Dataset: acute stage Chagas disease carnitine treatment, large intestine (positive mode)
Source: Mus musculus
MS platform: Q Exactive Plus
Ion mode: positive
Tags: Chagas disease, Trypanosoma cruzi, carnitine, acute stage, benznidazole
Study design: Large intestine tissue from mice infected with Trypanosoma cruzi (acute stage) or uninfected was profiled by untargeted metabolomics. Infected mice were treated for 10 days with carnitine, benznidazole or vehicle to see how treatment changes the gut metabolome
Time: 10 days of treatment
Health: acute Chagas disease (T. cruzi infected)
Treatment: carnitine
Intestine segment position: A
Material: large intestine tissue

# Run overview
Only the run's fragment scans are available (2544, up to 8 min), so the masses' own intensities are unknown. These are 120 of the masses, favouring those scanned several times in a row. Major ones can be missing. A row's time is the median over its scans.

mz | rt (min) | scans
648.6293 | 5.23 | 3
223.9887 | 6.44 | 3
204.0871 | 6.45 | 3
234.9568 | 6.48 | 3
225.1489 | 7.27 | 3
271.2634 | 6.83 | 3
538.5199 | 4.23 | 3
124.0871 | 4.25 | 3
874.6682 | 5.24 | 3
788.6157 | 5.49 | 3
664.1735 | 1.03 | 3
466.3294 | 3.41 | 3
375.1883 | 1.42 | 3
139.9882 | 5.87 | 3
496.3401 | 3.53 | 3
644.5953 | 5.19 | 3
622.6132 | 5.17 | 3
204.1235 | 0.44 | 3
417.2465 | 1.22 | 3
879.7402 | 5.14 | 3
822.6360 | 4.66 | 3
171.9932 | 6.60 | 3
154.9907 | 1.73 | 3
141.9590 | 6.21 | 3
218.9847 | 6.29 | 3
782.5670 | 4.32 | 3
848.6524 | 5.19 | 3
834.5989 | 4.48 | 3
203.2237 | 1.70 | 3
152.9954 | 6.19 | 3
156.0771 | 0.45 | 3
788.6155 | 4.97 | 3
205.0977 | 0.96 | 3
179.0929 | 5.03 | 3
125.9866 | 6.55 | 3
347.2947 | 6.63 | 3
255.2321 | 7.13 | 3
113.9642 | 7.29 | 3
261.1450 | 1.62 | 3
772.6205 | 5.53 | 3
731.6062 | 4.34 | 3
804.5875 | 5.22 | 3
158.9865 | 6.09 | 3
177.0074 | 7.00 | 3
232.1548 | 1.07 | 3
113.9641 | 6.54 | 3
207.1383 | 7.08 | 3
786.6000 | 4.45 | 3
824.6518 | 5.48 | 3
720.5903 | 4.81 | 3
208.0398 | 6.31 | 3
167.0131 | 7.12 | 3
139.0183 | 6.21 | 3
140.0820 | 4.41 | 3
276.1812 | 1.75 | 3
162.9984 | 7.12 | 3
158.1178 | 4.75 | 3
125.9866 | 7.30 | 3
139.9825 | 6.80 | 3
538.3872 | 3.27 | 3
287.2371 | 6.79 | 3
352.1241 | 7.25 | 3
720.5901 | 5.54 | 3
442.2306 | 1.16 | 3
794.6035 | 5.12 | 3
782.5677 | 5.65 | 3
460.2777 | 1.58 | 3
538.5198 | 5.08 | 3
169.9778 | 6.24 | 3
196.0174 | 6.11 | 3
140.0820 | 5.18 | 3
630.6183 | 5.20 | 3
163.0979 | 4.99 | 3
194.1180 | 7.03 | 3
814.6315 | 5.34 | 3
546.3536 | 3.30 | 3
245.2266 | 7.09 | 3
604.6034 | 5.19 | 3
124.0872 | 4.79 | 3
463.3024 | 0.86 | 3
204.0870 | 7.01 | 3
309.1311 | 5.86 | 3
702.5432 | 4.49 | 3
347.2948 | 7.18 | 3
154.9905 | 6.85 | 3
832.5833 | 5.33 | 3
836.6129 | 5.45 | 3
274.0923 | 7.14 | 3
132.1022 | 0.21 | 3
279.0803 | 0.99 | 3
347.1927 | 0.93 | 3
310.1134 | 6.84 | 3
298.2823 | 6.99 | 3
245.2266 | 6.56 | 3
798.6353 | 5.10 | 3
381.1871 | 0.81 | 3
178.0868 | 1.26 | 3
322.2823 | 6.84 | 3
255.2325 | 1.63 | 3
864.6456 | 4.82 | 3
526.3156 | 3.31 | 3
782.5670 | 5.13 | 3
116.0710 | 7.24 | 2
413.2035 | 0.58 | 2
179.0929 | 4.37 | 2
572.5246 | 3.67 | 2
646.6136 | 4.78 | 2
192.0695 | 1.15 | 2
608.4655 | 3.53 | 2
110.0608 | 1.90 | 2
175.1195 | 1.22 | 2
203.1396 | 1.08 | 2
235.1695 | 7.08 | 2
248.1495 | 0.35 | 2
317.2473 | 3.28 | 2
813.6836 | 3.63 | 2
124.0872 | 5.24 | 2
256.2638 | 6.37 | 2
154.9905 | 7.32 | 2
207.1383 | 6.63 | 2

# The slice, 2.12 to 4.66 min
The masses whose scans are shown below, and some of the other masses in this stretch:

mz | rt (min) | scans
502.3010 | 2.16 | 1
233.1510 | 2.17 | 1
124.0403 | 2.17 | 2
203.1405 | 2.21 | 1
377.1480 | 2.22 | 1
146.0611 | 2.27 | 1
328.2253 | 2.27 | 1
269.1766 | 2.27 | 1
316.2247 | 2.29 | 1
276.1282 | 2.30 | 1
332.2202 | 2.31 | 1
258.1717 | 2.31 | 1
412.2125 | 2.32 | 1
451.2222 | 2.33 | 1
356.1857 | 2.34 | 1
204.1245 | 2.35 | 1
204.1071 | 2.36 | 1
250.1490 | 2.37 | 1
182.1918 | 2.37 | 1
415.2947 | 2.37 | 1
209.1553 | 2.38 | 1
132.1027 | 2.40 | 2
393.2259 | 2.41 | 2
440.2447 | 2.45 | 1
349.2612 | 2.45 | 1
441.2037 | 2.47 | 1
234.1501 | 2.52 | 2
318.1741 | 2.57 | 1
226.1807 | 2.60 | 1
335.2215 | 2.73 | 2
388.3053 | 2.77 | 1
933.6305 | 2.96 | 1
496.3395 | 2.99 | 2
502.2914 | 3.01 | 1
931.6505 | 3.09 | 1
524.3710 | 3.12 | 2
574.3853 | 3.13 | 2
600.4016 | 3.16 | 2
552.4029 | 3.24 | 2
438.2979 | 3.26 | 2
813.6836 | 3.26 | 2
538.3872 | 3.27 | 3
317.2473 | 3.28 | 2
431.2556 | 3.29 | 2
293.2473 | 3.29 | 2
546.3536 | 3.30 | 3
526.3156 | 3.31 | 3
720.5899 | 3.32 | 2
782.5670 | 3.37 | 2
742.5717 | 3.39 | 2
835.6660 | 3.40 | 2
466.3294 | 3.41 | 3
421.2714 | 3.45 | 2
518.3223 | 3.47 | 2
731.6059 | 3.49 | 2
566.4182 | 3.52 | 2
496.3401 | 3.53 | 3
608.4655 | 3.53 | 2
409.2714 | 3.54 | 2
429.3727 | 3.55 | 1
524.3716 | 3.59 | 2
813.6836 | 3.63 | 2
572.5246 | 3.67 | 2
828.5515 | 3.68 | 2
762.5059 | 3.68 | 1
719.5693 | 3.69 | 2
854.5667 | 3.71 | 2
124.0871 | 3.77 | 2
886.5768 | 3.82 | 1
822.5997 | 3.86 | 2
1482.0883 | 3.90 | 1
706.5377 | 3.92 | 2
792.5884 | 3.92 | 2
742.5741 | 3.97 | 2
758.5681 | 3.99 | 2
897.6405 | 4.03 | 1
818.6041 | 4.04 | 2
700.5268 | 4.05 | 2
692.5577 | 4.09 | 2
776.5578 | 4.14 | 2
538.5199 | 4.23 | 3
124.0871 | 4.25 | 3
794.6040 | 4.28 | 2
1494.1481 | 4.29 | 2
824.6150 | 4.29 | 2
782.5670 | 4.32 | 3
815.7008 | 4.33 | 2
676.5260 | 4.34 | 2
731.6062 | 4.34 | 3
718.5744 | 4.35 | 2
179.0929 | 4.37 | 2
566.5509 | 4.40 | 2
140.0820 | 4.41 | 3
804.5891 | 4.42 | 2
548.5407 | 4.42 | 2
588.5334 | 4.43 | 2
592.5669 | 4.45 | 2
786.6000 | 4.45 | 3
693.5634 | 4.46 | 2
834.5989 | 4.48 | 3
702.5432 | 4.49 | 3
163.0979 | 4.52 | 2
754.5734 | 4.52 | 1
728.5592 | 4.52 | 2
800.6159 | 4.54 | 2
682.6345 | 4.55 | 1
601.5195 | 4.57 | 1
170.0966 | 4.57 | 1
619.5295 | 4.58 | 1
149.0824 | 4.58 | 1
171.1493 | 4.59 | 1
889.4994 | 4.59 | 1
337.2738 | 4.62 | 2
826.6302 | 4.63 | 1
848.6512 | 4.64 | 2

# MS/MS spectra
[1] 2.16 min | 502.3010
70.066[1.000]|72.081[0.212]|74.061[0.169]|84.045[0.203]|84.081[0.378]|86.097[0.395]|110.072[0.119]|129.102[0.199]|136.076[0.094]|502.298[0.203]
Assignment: Fragments with one fitting formula: 86.097 C5H12N+, 84.081 C5H10N+, 84.045 C4H6NO+, 74.061 C3H8NO+, 72.081 C4H10N+, 70.066 C4H8N+. Commonly read as 86.097 (leucine or isoleucine immonium), 84.081 (lysine or pipecolate immonium), 84.045 (glutamate or glutamine fragment), though other structures fit.

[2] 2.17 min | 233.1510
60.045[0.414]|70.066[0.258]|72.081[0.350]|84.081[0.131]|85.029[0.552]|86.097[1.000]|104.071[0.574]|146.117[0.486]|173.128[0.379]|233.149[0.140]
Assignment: Likely formula C10H20N2O4 ([M+H]+, ion C10H21N2O4+). This scan alone may not settle the call.
Fragment ions:
  233.149: C10H21N2O4+ (precursor)
  173.128: C8H17N2O2+ (loss of C2H4O2)
  146.117: C7H16NO2+ (loss of C3H5NO2)
  104.071: C4H10NO2+
  86.097: C5H12N+
  85.029: C4H5O2+
  84.081: C5H10N+
  72.081: C4H10N+
  70.066: C4H8N+
  60.045: C2H6NO+

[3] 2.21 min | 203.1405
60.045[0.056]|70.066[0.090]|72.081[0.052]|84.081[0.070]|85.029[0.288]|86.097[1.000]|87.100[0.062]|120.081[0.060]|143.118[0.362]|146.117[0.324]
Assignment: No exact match. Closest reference: Gly-Ile, CCC(C)C(NC(=O)CN)C(=O)O ([M+H]+ 189.1234), shifted by +14.0157 (+CH2). That gives C9H18N2O3 ([M+H]+). Suggests one more CH2 (methylated form or homolog). The link is tentative.
Fragment ions:
  146.117: C7H16NO2+ (loss of C2H3NO)
  143.118: C7H15N2O+ (loss of C2H4O2)
  120.081: C8H10N+
  86.097: C5H12N+
  84.081: C5H10N+
  72.081: C4H10N+
  70.066: C4H8N+
  60.045: C2H6NO+

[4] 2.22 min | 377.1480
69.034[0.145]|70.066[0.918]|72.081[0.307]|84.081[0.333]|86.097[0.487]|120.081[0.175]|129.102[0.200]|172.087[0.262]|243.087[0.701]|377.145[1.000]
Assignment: Likely Riboflavin, Cc1cc2nc3c(=O)[nH]c(=O)nc-3n(CC(O)C(O)C(O)CO)c2cc1C (C17H20N4O6, [M+H]+). Likely class: Pteridines and derivatives.
Candidates for C17H20N4O6 [M+H]+, with the chance of each:
  Riboflavin, Cc1cc2nc3c(=O)[nH]c(=O)nc-3n(CC(O)C(O)C(O)CO)c2cc1C, p=88%
  other, p=12%
Fragment ions:
  377.145: C17H21N4O6+ (precursor)
  172.087: C10H10N3+
  129.102: C6H13N2O+
  120.081: C8H10N+
  86.097: C5H12N+
  84.081: C5H10N+
  72.081: C4H10N+
  70.066: C4H8N+
  69.034: C4H5O+

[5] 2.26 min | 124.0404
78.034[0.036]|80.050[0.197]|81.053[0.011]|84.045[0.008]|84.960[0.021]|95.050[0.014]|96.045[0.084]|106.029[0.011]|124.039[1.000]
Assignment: Tentatively nicotinic acid, O=C(O)c1cccnc1 or a related isomer (C6H5NO2, [M+H]+). Likely class: Pyridines and derivatives.
Candidates for C6H5NO2 [M+H]+, with the chance of each:
  nicotinic acid, O=C(O)c1cccnc1, p=45%
  other, p=55%
Fragment ions:
  124.039: C6H6NO2+ (precursor)
  106.029: C6H4NO+ (loss of H2O)
  96.045: C5H6NO+ (loss of CO)
  80.050: C5H6N+ (loss of CO2)
  78.034: C5H4N+ (loss of CH2O2)

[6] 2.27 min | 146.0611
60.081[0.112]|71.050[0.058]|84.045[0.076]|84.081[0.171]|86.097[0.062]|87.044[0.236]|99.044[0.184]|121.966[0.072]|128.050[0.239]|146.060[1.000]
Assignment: Best ion formula, uncertain: C9H8NO+.

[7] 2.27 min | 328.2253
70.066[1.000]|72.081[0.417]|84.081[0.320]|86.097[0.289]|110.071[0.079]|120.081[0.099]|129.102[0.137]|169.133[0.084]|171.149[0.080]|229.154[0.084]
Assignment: Likely formula C16H29N3O4 ([M+H]+, ion C16H30N3O4+).
Fragment ions:
  229.154: C11H21N2O3+ (loss of C5H9NO)
  171.149: C9H19N2O+
  169.133: C9H17N2O+
  129.102: C6H13N2O+
  120.081: C8H10N+
  110.071: C5H8N3+
  86.097: C5H12N+
  84.081: C5H10N+
  72.081: C4H10N+
  70.066: C4H8N+

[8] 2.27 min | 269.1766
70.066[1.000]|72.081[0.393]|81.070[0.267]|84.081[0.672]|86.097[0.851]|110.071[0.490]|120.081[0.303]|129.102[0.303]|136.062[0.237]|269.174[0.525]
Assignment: Candidate ion formulas, none certain: C16H21N4+ 0.31. Fragments with one fitting formula: 120.081 C8H10N+, 86.097 C5H12N+, 84.081 C5H10N+, 81.070 C6H9+, 72.081 C4H10N+, 70.066 C4H8N+. Commonly read as 120.081 (phenylalanine immonium), 86.097 (leucine or isoleucine immonium), 84.081 (lysine or pipecolate immonium), though other structures fit.

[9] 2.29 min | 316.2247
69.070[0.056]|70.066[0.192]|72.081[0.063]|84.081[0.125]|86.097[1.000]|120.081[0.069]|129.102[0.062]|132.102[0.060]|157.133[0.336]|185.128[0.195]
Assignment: Tentatively Ala-Leu-Ile, CCC(C)C(NC(=O)C(CC(C)C)NC(=O)C(C)N)C(=O)O or a related isomer (C15H29N3O4, [M+H]+).
Fragment ions:
  185.128: C9H17N2O2+
  157.133: C8H17N2O+
  132.102: C6H14NO2+
  129.102: C6H13N2O+
  120.081: C8H10N+
  86.097: C5H12N+
  84.081: C5H10N+
  72.081: C4H10N+
  70.066: C4H8N+
  69.070: C5H9+

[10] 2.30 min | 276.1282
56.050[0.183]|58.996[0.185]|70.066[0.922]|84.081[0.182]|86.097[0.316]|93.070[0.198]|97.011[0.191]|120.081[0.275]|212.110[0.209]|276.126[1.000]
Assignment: Best ion formula, uncertain: C12H22NO4S+.
Fragment ions:
  276.126: C12H22NO4S+ (precursor)
  212.110: C11H18NOS+ (loss of CH2O2 + H2O)
  120.081: C8H10N+
  97.011: C5H5S+
  93.070: C7H9+
  86.097: C5H12N+
  84.081: C5H10N+
  70.066: C4H8N+
  58.996: C2H3S+
  56.050: C3H6N+

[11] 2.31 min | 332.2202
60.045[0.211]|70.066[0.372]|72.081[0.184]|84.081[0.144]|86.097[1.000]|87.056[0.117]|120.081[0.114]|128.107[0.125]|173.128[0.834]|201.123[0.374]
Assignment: Likely formula C15H29N3O5 ([M+H]+, ion C15H30N3O5+). Likely class: Carboxylic acids and derivatives.
Candidates for C15H29N3O5 [M+H]+, with the chance of each:
  Ser-Ile-Ile, CCC(C)C(NC(=O)C(NC(=O)C(N)CO)C(C)CC)C(=O)O, p=6%
  Ser-Leu-Leu, CC(C)CC(NC(=O)C(CC(C)C)NC(=O)C(N)CO)C(=O)O, p=5%
  Ser-Leu-Ile, CCC(C)C(NC(=O)C(CC(C)C)NC(=O)C(N)CO)C(=O)O, p=4%
  other, p=85%
Fragment ions:
  201.123: C9H17N2O3+
  173.128: C8H17N2O2+
  128.107: C7H14NO+
  120.081: C8H10N+
  87.056: C3H7N2O+
  86.097: C5H12N+
  84.081: C5H10N+
  72.081: C4H10N+
  70.066: C4H8N+
  60.045: C2H6NO+

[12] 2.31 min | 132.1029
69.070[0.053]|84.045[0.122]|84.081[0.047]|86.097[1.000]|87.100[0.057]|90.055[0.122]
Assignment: Tentatively Leucine, CC(C)CC(N)C(=O)O or a related isomer (C6H13NO2, [M+H]+). Likely class: Carboxylic acids and derivatives.
Fragment ions:
  90.055: C3H8NO2+ (loss of C3H6)
  86.097: C5H12N+ (loss of CH2O2)
  84.081: C5H10N+ (loss of CH4O2)
  84.045: C4H6NO+
  69.070: C5H9+ (loss of CH5NO2)

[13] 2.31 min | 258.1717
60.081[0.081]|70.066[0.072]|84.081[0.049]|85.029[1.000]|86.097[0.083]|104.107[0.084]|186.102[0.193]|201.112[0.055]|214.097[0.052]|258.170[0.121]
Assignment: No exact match. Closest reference: CAR 5:0 ([M]+ 246.1700), shifted by +12.0000 (+C). That gives C13H24NO4+. The formula is firmer than the structure.
Fragment ions:
  258.170: C13H24NO4+ (precursor)
  85.029: C4H5O2+
  84.081: C5H10N+
  70.066: C4H8N+
  60.081: C3H10N+

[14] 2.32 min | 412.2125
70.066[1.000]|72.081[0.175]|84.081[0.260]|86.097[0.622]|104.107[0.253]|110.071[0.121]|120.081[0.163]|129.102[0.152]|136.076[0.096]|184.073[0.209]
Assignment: Best ion formula, uncertain: C17H35NO8P+.
Fragment ions:
  184.073: C5H15NO4P+
  136.076: C8H10NO+
  120.081: C8H10N+
  104.107: C5H14NO+
  86.097: C5H12N+
  84.081: C5H10N+
  72.081: C4H10N+
  70.066: C4H8N+

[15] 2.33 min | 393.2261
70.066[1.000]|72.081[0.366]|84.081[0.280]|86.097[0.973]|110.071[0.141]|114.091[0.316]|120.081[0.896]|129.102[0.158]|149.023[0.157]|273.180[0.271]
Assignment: Fragments with one fitting formula: 120.081 C8H10N+, 86.097 C5H12N+, 84.081 C5H10N+, 72.081 C4H10N+, 70.066 C4H8N+. Commonly read as 120.081 (phenylalanine immonium), 86.097 (leucine or isoleucine immonium), 84.081 (lysine or pipecolate immonium), though other structures fit.

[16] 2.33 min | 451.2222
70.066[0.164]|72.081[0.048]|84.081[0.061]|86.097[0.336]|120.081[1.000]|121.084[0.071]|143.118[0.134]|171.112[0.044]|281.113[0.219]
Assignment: Best ion formula, uncertain: C21H31N4O7+. This scan alone may not settle the call.
Fragment ions:
  281.113: C13H17N2O5+
  171.112: C8H15N2O2+
  143.118: C7H15N2O+
  120.081: C8H10N+
  86.097: C5H12N+
  84.081: C5H10N+
  72.081: C4H10N+
  70.066: C4H8N+

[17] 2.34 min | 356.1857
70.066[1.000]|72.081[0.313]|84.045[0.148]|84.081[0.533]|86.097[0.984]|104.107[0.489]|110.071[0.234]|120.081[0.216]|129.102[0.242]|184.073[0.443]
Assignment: Best ion formula, uncertain: C14H31NO7P+. This scan alone may not settle the call.
Fragment ions:
  184.073: C5H15NO4P+
  120.081: C8H10N+
  104.107: C5H14NO+
  86.097: C5H12N+
  84.081: C5H10N+
  84.045: C4H6NO+
  72.081: C4H10N+
  70.066: C4H8N+

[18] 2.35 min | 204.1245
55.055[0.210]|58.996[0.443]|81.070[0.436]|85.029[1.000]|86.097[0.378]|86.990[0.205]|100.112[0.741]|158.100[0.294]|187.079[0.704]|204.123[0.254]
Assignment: Best ion formula, uncertain: C9H18NO4+.
Fragment ions:
  204.123: C9H18NO4+ (precursor)
  100.112: C6H14N+
  86.097: C5H12N+
  85.029: C4H5O2+
  81.070: C6H9+
  55.055: C4H7+

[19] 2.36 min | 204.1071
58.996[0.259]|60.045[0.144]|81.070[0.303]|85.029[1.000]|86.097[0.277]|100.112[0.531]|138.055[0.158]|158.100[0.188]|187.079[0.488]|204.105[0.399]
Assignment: Best ion formula, uncertain: C9H18NO2S+.
Fragment ions:
  204.105: C9H18NO2S+ (precursor)
  187.079: C9H15O2S+ (loss of NH3)
  158.100: C8H16NS+ (loss of CH2O2)
  100.112: C6H14N+
  86.097: C5H12N+
  85.029: C4H5O2+
  81.070: C6H9+
  60.045: C2H6NO+
  58.996: C2H3S+

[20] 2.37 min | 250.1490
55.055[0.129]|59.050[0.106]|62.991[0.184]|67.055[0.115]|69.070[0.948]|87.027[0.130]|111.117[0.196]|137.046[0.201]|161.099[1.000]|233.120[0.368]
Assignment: Likely formula C11H23NO3S ([M+H]+, ion C11H24NO3S+).
Candidates for C11H23NO3S [M+H]+, with the chance of each:
  2-amino-3-(8-hydroxyoctylsulfanyl)propanoic acid, NC(CSCCCCCCCCO)C(=O)O, p=12%
  CCCCCC(O)CCSCC(N)C(=O)O (in silico), p=5%
  CCCCCCC(O)CSCC(N)C(=O)O (in silico), p=3%
  other, p=80%
Fragment ions:
  233.120: C11H21O3S+ (loss of NH3)
  161.099: C8H17OS+ (loss of C3H7NO2)
  111.117: C8H15+
  87.027: C4H7S+
  69.070: C5H9+
  67.055: C5H7+
  62.991: CH3OS+
  59.050: C3H7O+
  55.055: C4H7+

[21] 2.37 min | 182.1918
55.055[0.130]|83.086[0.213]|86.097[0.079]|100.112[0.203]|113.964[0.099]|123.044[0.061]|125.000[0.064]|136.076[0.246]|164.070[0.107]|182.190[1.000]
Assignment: Best ion formula, uncertain: C12H24N+.

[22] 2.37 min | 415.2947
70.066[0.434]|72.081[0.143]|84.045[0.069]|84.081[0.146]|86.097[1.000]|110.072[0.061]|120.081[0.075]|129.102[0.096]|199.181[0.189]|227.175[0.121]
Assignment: Likely formula C20H38N4O5 ([M+H]+, ion C20H39N4O5+).
Fragment ions:
  227.175: C12H23N2O2+
  199.181: C11H23N2O+
  129.102: C6H13N2O+
  120.081: C8H10N+
  110.072: C5H8N3+
  86.097: C5H12N+
  84.081: C5H10N+
  84.045: C4H6NO+
  72.081: C4H10N+
  70.066: C4H8N+

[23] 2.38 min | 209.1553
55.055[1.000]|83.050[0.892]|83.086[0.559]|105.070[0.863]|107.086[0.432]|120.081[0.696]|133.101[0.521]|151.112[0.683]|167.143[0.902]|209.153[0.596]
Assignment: Fragments with one fitting formula: 133.101 C10H13+, 107.086 C8H11+, 105.070 C8H9+, 83.086 C6H11+, 83.050 C5H7O+, 55.055 C4H7+.

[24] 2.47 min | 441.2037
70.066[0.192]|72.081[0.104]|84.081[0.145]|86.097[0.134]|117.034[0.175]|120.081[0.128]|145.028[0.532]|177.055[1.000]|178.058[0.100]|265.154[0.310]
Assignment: Diferuloyl putrescine, COc1cc(C=CC(=O)NCCCCNC(=O)C=Cc2ccc(O)c(OC)c2)ccc1O; C24H28N2O6, [M+H]+. No standard was run.
Candidates for C24H28N2O6 [M+H]+, with the chance of each:
  Diferuloyl putrescine, COc1cc(C=CC(=O)NCCCCNC(=O)C=Cc2ccc(O)c(OC)c2)ccc1O, p=91%
  other, p=9%
Fragment ions:
  265.154: C14H21N2O3+
  177.055: C10H9O3+ feruloyl acylium
  145.028: C9H5O2+
  120.081: C8H10N+
  117.034: C8H5O+
  86.097: C5H12N+
  84.081: C5H10N+
  72.081: C4H10N+
  70.066: C4H8N+

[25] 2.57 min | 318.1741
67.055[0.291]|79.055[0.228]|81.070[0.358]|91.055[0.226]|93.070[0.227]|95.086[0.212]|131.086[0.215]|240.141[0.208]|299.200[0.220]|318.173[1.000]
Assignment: Candidate ion formulas, none certain: C15H28NO4S+ 0.89. If right, neutral C15H27NO4S, [M+H]+. If C15H28NO4S+: peaks explained: 240.141 C13H22NOS+, 131.086 C10H11+, 95.086 C7H11+, 93.070 C7H9+, 91.055 C7H7+, 81.070 C6H9+, 79.055 C6H7+, 67.055 C5H7+.

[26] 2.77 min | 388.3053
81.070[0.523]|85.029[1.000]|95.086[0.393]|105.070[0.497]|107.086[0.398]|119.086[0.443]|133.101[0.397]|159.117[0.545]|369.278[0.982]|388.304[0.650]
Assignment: A weak lead: CAR 14:0;O, C21H41NO5, [M+H]+. This scan alone may not settle the call.
Fragment ions:
  388.304: C21H42NO5+ (precursor)
  159.117: C12H15+
  133.101: C10H13+
  119.086: C9H11+
  107.086: C8H11+
  105.070: C8H9+
  95.086: C7H11+
  85.029: C4H5O2+
  81.070: C6H9+

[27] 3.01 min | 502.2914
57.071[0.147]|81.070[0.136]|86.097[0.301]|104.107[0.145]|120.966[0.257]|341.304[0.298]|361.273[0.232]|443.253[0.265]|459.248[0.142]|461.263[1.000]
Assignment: Probably LPE 18:1, C23H46NO7P, as [M+Na]+. Another ion of the same compound would help confirm this.
Fragment ions:
  461.263: C21H43NaO7P+ (loss of C2H3N)
  459.248: C21H41NaO7P+ (loss of C2H5N)
  443.253: C21H41NaO6P+ (loss of C2H5NO)
  361.273: C21H38NaO3+
  341.304: C21H41O3+
  104.107: C5H14NO+
  86.097: C5H12N+
  81.070: C6H9+
  57.071: C4H9+

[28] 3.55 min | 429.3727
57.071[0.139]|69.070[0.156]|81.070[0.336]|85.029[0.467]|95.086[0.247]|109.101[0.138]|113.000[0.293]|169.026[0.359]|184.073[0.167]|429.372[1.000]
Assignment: Fragments with one fitting formula: 109.101 C8H13+, 95.086 C7H11+, 85.029 C4H5O2+, 81.070 C6H9+, 69.070 C5H9+, 57.071 C4H9+.

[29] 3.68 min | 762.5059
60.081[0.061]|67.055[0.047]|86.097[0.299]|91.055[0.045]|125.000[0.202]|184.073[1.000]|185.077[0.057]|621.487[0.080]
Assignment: Best ion formula, uncertain: C41H74NNaO8P+. Likely class: Glycerophospholipids. Another ion of the same compound would help confirm this.
Fragment ions:
  91.055: C7H7+
  86.097: C5H12N+
  67.055: C5H7+
  60.081: C3H10N+

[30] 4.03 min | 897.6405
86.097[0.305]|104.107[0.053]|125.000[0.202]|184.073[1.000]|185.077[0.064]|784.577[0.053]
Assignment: Fragments with one fitting formula: 104.107 C5H14NO+, 86.097 C5H12N+.

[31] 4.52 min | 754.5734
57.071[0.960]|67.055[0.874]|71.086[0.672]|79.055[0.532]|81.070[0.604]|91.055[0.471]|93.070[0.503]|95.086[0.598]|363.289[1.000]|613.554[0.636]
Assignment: Precursor loses C2H8NO4P to 613.554. Fragments with one fitting formula: 95.086 C7H11+, 93.070 C7H9+, 91.055 C7H7+, 81.070 C6H9+, 79.055 C6H7+, 71.086 C5H11+, 67.055 C5H7+, 57.071 C4H9+. Commonly read as 91.055 (benzyl or tropylium), though other structures fit.

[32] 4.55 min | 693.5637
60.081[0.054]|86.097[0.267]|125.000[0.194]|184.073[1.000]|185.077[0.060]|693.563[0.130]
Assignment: A weak lead: PC O-30:0, C38H78NO7P, [M+H]+. What was isolated is the M+1 isotope of that ion.

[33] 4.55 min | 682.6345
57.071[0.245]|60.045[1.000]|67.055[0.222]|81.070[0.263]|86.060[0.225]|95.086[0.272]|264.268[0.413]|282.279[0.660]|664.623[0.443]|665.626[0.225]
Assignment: A weak lead: Cer 42:1;O4, C42H83NO5, [M+H]+.
Fragment ions:
  664.623: C42H82NO4+ (loss of H2O)
  282.279: C18H36NO+
  264.268: C18H34N+
  95.086: C7H11+
  86.060: C4H8NO+
  81.070: C6H9+
  67.055: C5H7+
  60.045: C2H6NO+
  57.071: C4H9+

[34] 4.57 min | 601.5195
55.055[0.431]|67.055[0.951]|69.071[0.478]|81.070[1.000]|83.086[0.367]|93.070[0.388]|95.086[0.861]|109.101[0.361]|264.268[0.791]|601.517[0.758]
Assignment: Likely formula C39H70O5 ([M+H-H2O]+, ion C39H69O4+). Likely class: Glycerolipids.
Fragment ions:
  601.517: C39H69O4+ (precursor)
  109.101: C8H13+
  95.086: C7H11+
  93.070: C7H9+
  83.086: C6H11+
  81.070: C6H9+
  69.071: C5H9+
  67.055: C5H7+
  55.055: C4H7+

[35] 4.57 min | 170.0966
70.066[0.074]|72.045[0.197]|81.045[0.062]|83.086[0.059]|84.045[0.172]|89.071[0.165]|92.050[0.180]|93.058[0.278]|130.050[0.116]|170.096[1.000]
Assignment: The ion is C12H12N+.

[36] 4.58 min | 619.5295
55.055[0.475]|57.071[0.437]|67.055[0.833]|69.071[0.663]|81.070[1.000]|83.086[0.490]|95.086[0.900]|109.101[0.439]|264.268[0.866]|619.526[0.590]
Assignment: Elutes with scan 34, and the two masses fit one molecule, C39H70O5, as [M+H-H2O]+ there and [M+H]+ here. Going by this scan only: Candidate ion formulas, none certain: C34H71N2O7+ 0.25. Fragments with one fitting formula: 109.101 C8H13+, 95.086 C7H11+, 83.086 C6H11+, 81.070 C6H9+, 69.071 C5H9+, 67.055 C5H7+, 57.071 C4H9+, 55.055 C4H7+.

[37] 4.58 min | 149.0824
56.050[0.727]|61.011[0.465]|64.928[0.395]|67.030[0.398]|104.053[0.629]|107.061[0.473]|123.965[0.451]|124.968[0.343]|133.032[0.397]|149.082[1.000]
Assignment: Best ion formula, uncertain: C7H9N4+.

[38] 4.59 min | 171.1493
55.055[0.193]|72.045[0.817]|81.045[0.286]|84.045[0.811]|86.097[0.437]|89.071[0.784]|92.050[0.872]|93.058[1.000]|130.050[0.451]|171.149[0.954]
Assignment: Likely formula C9H18N2O ([M+H]+, ion C9H19N2O+).
Candidates for C9H18N2O [M+H]+, with the chance of each:
  3-Cyclohexyl-1,1-dimethylurea, CN(C)C(=O)NC1CCCCC1, p=31%
  other, p=69%
Fragment ions:
  171.149: C9H19N2O+ (precursor)
  93.058: C6H7N+•
  92.050: C6H6N+
  89.071: C3H9N2O+ (loss of C6H10)
  86.097: C5H12N+ (loss of C4H7NO)
  84.045: C4H6NO+ (loss of C5H13N)
  81.045: C4H5N2+
  72.045: C3H6NO+ (loss of C6H13N)
  55.055: C4H7+

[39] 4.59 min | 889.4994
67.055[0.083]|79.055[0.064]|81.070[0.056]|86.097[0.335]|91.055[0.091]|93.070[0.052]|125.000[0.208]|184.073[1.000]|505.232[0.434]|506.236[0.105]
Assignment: Fragments with one fitting formula: 93.070 C7H9+, 91.055 C7H7+, 86.097 C5H12N+, 81.070 C6H9+, 79.055 C6H7+, 67.055 C5H7+.

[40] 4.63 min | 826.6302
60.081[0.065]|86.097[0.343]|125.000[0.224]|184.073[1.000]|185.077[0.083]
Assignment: Best ion formula, uncertain: C47H89NO8P+.
Fragment ions:
  184.073: C5H15NO4P+
  125.000: C2H6O4P+
  86.097: C5H12N+
  60.081: C3H10N+

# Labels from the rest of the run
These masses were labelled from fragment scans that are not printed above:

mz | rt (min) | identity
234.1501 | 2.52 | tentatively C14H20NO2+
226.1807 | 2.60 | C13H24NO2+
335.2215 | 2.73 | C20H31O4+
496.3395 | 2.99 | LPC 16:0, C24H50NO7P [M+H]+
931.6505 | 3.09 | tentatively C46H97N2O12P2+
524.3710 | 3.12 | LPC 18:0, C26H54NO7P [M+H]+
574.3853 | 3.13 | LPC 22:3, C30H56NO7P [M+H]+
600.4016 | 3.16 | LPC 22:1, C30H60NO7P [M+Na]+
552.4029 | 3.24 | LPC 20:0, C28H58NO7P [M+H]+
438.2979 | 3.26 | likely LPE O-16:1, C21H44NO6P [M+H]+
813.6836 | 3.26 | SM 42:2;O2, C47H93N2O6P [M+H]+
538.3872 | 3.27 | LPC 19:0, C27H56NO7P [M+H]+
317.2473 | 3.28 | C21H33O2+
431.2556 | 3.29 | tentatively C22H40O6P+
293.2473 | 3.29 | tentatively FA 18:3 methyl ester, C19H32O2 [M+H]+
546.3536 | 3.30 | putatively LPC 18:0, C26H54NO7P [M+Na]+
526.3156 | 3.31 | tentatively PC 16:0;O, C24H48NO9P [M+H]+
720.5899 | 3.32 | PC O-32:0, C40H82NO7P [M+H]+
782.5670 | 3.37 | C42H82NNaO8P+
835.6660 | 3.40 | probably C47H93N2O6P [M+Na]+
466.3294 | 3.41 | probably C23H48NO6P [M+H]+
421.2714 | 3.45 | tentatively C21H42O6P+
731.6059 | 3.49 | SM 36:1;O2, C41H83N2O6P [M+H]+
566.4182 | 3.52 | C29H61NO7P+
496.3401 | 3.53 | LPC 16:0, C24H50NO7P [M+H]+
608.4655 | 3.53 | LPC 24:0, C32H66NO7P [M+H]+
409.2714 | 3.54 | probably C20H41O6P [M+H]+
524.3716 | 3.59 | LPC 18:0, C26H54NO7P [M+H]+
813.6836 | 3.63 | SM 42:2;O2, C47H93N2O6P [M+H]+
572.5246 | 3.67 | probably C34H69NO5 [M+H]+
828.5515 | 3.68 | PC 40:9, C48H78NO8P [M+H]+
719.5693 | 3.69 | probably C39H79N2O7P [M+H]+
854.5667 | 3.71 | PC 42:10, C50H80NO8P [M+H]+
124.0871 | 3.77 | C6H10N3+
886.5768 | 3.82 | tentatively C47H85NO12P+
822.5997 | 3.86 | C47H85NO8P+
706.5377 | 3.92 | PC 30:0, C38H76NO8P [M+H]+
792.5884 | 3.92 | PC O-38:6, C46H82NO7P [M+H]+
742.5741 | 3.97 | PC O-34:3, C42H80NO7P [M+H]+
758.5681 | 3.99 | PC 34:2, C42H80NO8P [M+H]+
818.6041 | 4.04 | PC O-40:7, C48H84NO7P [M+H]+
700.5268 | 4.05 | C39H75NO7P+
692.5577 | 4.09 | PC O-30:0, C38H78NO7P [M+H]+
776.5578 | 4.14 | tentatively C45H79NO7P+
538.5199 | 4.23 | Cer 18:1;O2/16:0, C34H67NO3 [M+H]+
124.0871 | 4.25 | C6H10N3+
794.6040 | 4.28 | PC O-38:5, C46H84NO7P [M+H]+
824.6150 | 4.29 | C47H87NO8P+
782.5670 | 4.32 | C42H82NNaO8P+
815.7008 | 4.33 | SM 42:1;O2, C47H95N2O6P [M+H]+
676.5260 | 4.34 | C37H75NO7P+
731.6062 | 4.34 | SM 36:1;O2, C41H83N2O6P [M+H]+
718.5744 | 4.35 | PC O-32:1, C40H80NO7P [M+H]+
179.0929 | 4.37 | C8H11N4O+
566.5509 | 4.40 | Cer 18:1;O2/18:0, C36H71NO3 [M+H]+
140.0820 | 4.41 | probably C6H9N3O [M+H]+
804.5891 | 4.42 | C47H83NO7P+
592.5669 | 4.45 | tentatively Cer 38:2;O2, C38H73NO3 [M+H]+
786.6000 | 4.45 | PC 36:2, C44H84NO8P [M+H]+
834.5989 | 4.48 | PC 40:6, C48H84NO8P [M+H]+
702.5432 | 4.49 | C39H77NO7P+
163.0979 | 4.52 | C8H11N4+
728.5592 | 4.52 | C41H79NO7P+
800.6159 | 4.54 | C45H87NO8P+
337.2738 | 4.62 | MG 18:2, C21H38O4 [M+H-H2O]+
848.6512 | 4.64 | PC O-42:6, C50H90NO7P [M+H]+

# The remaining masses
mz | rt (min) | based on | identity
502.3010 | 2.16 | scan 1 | not assigned
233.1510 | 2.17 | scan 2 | probably C10H20N2O4 [M+H]+
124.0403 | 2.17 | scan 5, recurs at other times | tentatively nicotinic acid or an isomer, C6H5NO2 [M+H]+ (perhaps background, or a peak's tail)
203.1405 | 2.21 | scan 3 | probably C9H18N2O3 [M+H]+
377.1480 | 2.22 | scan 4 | likely Riboflavin, C17H20N4O6 [M+H]+
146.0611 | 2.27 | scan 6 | tentatively C9H8NO+
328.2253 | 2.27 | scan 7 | probably C16H29N3O4 [M+H]+
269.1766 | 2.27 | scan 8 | not assigned
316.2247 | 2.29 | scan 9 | tentatively Ala-Leu-Ile or an isomer, C15H29N3O4 [M+H]+
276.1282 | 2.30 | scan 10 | tentatively C12H22NO4S+
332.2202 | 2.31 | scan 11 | probably C15H29N3O5 [M+H]+
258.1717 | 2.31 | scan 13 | C13H24NO4+
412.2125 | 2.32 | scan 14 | tentatively C17H35NO8P+
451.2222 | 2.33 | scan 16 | tentatively C21H31N4O7+
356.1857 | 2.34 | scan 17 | tentatively C14H31NO7P+
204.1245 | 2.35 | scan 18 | tentatively C9H18NO4+
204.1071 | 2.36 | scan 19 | tentatively C9H18NO2S+
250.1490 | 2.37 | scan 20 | probably C11H23NO3S [M+H]+
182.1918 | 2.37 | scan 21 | tentatively C12H24N+
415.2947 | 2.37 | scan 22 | probably C20H38N4O5 [M+H]+
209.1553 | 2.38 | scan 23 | not assigned
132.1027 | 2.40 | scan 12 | tentatively Leucine or an isomer, C6H13NO2 [M+H]+
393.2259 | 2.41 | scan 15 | not assigned
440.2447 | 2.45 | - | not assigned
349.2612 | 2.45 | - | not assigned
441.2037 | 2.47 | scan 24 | Diferuloyl putrescine, C24H28N2O6 [M+H]+
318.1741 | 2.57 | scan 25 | not assigned
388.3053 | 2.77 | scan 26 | tentatively CAR 14:0;O, C21H41NO5 [M+H]+
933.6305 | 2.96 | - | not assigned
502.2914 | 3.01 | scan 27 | likely LPE 18:1, C23H46NO7P [M+Na]+
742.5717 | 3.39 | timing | probably [M+Na]+ of the molecule that gives 720.5899 (PC O-32:0)
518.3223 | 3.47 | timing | probably [M+Na]+ of the molecule that gives 496.3401 (LPC 16:0)
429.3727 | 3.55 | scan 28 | not assigned
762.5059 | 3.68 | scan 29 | tentatively C41H74NNaO8P+
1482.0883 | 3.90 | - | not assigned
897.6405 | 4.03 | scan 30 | not assigned
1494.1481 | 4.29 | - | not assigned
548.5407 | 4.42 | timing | probably [M+H-H2O]+ of the molecule that gives 566.5509 (Cer 18:1;O2/18:0)
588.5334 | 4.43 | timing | probably [M+Na]+ of the molecule that gives 566.5509 (Cer 18:1;O2/18:0)
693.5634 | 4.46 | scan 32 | perhaps an isotope peak of C38H79NO7P+
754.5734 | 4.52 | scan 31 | not assigned
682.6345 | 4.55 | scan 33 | tentatively Cer 42:1;O4, C42H83NO5 [M+H]+
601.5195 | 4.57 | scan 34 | probably C39H70O5 [M+H-H2O]+
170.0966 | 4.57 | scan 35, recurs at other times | probably C12H12N+ (perhaps background, or a peak's tail)
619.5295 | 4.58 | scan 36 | not assigned
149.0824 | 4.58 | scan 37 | tentatively C7H9N4+
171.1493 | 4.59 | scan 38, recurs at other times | probably C9H18N2O [M+H]+ (perhaps background, or a peak's tail)
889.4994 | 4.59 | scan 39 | not assigned
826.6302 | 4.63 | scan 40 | tentatively C47H89NO8P+

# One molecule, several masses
- At 3.32 min, 2 masses probably come from one molecule, PC O-32:0 (C40H82NO7P): 720.5899 [M+H]+ and 742.5717 [M+Na]+.
- At 3.53 min, 2 masses probably come from one molecule, LPC 16:0 (C24H50NO7P): 496.3401 [M+H]+ and 518.3223 [M+Na]+.
- At 4.40 min, 3 masses probably come from one molecule, Cer 18:1;O2/18:0 (C36H71NO3): 566.5509 [M+H]+, 588.5334 [M+Na]+ and 548.5407 [M+H-H2O]+.